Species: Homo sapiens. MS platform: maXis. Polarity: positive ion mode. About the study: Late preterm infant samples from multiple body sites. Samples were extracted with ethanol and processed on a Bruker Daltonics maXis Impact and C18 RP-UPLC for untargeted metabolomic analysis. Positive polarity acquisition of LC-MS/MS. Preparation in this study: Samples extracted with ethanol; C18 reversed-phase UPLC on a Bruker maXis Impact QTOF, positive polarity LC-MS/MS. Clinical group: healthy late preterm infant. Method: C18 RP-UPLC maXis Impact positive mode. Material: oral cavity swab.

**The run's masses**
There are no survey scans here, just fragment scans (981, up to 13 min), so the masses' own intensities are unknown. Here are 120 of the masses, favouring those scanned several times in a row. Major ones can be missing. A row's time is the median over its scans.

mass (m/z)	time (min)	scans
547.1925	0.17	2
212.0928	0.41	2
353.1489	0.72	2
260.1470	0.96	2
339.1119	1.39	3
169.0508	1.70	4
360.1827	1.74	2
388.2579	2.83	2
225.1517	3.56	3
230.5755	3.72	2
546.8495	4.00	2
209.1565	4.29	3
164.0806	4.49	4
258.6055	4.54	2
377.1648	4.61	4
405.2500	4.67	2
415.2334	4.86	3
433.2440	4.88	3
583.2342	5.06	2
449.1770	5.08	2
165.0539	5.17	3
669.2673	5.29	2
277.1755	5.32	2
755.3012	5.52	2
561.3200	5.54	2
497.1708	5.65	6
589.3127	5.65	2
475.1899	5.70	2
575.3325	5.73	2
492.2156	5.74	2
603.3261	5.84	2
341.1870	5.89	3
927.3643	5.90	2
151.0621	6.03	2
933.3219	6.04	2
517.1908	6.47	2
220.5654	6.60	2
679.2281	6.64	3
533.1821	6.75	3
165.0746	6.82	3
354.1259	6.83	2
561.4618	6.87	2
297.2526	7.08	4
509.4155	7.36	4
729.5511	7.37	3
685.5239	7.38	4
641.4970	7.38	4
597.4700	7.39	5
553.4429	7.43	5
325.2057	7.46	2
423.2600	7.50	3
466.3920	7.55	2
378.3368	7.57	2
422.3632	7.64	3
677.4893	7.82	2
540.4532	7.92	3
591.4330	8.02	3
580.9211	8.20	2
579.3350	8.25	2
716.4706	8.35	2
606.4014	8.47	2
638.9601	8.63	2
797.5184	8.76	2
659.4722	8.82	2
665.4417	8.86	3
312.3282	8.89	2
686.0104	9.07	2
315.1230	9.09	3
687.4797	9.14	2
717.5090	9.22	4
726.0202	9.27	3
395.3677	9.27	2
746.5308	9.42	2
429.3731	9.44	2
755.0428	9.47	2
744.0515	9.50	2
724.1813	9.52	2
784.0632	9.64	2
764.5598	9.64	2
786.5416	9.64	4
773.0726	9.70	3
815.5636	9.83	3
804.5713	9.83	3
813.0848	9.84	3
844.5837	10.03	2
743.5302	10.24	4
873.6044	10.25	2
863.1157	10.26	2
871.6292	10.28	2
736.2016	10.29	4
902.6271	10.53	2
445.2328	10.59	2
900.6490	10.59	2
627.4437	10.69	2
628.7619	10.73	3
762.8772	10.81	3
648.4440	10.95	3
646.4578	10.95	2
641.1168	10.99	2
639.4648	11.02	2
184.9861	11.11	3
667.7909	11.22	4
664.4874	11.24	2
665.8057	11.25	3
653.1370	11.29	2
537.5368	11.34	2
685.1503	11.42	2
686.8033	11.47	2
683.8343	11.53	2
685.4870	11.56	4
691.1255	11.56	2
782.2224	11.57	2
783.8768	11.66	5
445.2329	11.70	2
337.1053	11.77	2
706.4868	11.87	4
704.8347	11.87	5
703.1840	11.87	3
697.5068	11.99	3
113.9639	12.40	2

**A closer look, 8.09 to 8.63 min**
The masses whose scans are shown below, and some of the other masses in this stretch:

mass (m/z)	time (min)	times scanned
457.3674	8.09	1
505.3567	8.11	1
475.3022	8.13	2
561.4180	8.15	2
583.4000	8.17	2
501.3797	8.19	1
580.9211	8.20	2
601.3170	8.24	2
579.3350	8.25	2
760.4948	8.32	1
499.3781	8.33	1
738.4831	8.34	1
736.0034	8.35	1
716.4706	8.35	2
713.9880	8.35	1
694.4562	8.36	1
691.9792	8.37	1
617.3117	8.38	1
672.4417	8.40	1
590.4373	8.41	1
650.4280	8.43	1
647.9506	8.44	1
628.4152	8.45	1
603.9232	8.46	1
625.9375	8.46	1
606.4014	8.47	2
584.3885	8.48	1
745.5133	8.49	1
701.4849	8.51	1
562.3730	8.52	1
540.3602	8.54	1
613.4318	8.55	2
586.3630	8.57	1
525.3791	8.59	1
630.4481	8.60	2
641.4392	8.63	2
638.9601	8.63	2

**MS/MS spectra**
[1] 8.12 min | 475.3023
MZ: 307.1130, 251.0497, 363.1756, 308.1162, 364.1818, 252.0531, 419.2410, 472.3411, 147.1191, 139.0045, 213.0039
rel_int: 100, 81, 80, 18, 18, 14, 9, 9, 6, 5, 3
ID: Likely formula C28H43O4P ([M+H]+, ion C28H44O4P+). Likely class: Organic phosphoric acids and derivatives.
Peaks:
  307.1130 C16H20O4P+
  363.1756 C20H28O4P+

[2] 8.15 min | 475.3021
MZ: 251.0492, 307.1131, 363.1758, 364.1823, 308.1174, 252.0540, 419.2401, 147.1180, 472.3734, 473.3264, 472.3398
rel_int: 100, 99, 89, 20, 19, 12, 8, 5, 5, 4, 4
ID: Likely formula C28H43O4P ([M+H]+, ion C28H44O4P+).
Peaks:
  147.1180 C11H15+
  307.1131 C16H20O4P+
  363.1758 C20H28O4P+
  419.2401 C24H36O4P+ loss of C4H8

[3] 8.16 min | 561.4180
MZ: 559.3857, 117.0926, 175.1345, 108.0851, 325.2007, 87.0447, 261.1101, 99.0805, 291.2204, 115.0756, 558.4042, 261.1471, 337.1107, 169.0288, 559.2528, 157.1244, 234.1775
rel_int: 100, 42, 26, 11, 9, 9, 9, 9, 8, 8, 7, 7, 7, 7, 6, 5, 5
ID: Fragments with one fitting formula: 157.1244 C9H17O2+, 87.0447 C4H7O2+.

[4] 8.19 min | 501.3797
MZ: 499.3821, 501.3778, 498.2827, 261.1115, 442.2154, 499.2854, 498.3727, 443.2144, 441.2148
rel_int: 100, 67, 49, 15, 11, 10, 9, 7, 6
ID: Best ion formula, uncertain: C26H54NaO7+. Another ion of the same compound would help confirm this. Much of the strong signal is not assigned to this ion.

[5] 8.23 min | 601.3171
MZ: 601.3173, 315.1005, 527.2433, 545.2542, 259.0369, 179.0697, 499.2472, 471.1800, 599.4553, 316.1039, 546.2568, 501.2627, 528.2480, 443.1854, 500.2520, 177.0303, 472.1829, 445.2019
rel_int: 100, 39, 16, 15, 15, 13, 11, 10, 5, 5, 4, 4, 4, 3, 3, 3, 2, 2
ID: Likely formula C28H51O10P ([M+Na]+, ion C28H51NaO10P+). This scan alone may not settle the call.
Peaks:
  471.1800 C20H33NaO9P+
  527.2433 C24H41NaO9P+ loss of C4H10O
  545.2542 C24H43NaO10P+ loss of C4H8
  601.3173 C28H51NaO10P+ (precursor)

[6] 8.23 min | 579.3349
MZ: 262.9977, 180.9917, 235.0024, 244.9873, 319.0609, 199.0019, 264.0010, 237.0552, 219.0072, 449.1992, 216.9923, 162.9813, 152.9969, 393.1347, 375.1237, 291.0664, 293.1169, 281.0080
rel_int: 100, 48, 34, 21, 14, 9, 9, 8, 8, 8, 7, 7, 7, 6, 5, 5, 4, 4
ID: Elutes with scan 5, and the two masses fit one molecule, C28H51O10P, as [M+Na]+ there and [M+H]+ here. So this ion is probably C28H52O10P+.

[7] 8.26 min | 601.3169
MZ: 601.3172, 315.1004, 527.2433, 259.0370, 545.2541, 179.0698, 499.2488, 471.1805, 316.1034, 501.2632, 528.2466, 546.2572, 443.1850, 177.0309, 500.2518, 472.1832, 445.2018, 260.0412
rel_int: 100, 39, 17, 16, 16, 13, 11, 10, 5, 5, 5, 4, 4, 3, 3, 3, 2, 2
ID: Likely formula C28H51O10P ([M+Na]+, ion C28H51NaO10P+). This scan alone may not settle the call.
Peaks:
  471.1805 C20H33NaO9P+
  527.2433 C24H41NaO9P+ loss of C4H10O
  545.2541 C24H43NaO10P+ loss of C4H8
  601.3172 C28H51NaO10P+ (precursor)

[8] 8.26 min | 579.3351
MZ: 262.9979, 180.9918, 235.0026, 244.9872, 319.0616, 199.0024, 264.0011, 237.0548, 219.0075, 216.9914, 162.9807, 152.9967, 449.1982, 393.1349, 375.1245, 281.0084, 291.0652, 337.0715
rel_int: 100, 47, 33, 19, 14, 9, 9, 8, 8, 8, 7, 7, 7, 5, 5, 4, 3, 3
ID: Elutes with scan 5, and the two masses fit one molecule, C28H51O10P, as [M+Na]+ there and [M+H]+ here. The ion is then C28H52O10P+.

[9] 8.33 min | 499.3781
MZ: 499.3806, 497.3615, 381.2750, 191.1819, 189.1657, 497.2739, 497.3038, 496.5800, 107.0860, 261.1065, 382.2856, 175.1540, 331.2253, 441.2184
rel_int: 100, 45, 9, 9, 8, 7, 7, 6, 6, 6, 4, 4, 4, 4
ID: Likely formula C30H52O4 ([M+Na]+, ion C30H52NaO4+).

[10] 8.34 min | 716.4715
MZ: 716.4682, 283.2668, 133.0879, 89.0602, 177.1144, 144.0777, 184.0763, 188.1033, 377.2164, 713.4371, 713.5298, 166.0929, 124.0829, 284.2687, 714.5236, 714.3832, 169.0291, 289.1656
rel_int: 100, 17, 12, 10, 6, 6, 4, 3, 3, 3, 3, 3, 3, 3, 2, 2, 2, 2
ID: Fragments with one fitting formula: 89.0602 C4H9O2+.

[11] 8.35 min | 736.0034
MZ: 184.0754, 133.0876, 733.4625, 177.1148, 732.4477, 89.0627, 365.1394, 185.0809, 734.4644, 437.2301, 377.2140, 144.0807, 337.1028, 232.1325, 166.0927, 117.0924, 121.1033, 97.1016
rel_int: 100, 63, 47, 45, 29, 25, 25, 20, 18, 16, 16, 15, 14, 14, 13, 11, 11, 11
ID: Fragments with one fitting formula: 121.1033 C9H13+, 97.1016 C7H13+.

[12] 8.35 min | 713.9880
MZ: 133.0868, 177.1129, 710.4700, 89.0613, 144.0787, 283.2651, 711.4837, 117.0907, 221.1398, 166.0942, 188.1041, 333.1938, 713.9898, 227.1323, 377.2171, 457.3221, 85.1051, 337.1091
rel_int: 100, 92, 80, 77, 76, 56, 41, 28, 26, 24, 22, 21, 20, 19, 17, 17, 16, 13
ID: Fragments with one fitting formula: 89.0613 C4H9O2+.

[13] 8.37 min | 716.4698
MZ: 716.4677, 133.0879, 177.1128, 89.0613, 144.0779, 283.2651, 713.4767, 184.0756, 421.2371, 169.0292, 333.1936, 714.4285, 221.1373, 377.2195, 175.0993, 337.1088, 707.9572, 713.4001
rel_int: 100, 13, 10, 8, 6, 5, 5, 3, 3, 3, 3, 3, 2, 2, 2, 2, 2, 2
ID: Best ion formula, uncertain: C34H70NO12S+. This scan alone may not settle the call.
Peaks:
  89.0613 C4H9O2+
  133.0879 C6H13O3+
  177.1128 C8H17O4+
  184.0756 C12H10NO+
  283.2651 C18H35O2+
  333.1936 C16H29O7+
  716.4677 C34H70NO12S+ (precursor)

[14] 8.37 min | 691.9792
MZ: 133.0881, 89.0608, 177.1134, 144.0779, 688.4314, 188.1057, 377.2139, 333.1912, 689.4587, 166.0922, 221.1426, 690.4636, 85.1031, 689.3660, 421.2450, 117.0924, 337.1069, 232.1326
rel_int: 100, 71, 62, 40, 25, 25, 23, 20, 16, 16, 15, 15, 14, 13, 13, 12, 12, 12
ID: Fragments with one fitting formula: 89.0608 C4H9O2+, 85.1031 C6H13+.

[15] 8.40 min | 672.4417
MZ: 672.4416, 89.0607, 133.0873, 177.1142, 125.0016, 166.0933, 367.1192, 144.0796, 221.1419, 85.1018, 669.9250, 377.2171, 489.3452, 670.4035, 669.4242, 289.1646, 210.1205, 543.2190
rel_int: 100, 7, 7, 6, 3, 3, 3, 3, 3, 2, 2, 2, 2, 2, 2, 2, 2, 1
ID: Fragments with one fitting formula: 89.0607 C4H9O2+, 85.1018 C6H13+.

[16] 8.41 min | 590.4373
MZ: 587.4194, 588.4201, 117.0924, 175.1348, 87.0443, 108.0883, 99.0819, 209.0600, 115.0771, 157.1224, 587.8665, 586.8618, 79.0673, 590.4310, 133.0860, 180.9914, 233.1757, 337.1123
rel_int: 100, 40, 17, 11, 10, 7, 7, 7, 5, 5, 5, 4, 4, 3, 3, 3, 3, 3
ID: Fragments with one fitting formula: 115.0771 C6H11O2+, 87.0443 C4H7O2+.

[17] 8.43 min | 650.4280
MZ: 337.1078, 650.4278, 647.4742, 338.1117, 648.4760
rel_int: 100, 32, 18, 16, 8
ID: Formula candidates: C36H60NO9+, score 0.20.

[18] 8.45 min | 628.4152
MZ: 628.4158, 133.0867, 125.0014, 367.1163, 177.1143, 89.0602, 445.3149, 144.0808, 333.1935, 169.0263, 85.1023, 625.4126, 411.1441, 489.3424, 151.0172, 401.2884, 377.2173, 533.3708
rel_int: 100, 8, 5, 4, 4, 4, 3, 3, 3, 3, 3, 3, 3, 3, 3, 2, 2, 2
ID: Fragments with one fitting formula: 89.0602 C4H9O2+, 85.1023 C6H13+.

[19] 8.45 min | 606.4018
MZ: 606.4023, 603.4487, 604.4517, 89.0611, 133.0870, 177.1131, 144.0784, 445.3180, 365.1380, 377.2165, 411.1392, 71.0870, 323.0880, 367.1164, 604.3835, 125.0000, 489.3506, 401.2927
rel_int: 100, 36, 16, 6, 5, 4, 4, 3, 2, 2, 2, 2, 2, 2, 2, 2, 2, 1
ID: Fragments with one fitting formula: 89.0611 C4H9O2+, 71.0870 C5H11+.

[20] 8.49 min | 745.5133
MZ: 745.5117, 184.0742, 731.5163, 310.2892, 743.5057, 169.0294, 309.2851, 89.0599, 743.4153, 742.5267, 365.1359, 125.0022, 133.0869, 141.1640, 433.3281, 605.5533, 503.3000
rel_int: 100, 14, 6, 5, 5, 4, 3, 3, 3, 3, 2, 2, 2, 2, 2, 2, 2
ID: Fragments with one fitting formula: 141.1640 C10H21+, 89.0599 C4H9O2+.

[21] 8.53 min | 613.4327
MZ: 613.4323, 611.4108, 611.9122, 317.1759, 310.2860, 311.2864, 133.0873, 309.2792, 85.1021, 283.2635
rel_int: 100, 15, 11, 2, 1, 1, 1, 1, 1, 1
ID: Best ion formula, uncertain: C32H62NaO9+. Another ion of the same compound would help confirm this.

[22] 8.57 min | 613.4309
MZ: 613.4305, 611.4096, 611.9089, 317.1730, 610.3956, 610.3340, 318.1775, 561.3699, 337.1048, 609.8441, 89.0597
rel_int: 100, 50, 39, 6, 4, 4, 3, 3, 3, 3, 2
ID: Composition C32H62NaO9+; not identified further. Another ion of the same compound would help confirm this.

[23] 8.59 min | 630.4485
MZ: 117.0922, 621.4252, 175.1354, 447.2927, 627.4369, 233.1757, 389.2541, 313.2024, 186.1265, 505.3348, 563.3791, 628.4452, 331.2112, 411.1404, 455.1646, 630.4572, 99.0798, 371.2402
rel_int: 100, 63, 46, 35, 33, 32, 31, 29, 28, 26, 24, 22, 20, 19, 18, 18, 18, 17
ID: Best ion formula, uncertain: C32H65NNaO9+. Another ion of the same compound would help confirm this.
Peaks:
  99.0798 C6H11O+
  117.0922 C6H13O2+
  233.1757 C12H25O4+
  371.2402 C18H36NaO6+
  630.4572 C32H65NNaO9+ (precursor)

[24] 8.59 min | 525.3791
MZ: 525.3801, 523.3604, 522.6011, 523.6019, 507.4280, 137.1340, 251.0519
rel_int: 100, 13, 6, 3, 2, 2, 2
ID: Likely formula C28H54O7 ([M+Na]+, ion C28H54NaO7+).

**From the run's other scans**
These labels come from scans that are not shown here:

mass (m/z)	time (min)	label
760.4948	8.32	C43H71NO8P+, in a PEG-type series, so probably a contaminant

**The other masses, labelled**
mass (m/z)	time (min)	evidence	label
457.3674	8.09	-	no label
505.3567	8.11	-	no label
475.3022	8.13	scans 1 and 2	probably C28H43O4P [M+H]+
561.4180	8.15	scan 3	no label
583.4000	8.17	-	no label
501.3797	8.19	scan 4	tentatively C26H54NaO7+ (the spectrum may be mixed)
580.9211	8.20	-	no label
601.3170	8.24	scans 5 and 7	probably C28H51O10P [M+Na]+
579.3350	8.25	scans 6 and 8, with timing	probably [M+H]+ of the molecule that gives 601.3170 (C28H51O10P)
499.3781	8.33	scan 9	probably C30H52O4 [M+Na]+
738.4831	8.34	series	likely an ethoxylated polymer, in a series with steps of C2H4O
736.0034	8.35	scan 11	no label
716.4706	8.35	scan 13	tentatively C34H70NO12S+, in a PEG-type series, so probably a contaminant
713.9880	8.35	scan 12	no label
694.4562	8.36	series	likely an ethoxylated polymer, in a series with steps of C2H4O
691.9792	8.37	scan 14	no label
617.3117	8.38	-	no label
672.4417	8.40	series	likely an ethoxylated polymer, in a series with steps of C2H4O
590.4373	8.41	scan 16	no label
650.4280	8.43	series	likely an ethoxylated polymer, in a series with steps of C2H4O
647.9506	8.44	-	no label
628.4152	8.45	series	likely an ethoxylated polymer, in a series with steps of C2H4O
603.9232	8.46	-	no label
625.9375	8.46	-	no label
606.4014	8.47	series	likely an ethoxylated polymer, in a series with steps of C2H4O
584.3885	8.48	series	likely an ethoxylated polymer, in a series with steps of C2H4O
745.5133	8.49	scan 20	no label
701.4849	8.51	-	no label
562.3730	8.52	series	likely an ethoxylated polymer, in a series with steps of C2H4O
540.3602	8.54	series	likely an ethoxylated polymer, in a series with steps of C2H4O
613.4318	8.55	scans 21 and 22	tentatively C32H62NaO9+
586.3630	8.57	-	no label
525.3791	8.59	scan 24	probably C28H54O7 [M+Na]+
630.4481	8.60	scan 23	tentatively C32H65NNaO9+
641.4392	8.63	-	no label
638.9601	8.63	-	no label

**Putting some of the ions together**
- At 8.24 min, 2 masses probably come from one molecule, C28H51O10P: 601.3170 [M+Na]+ and 579.3350 [M+H]+.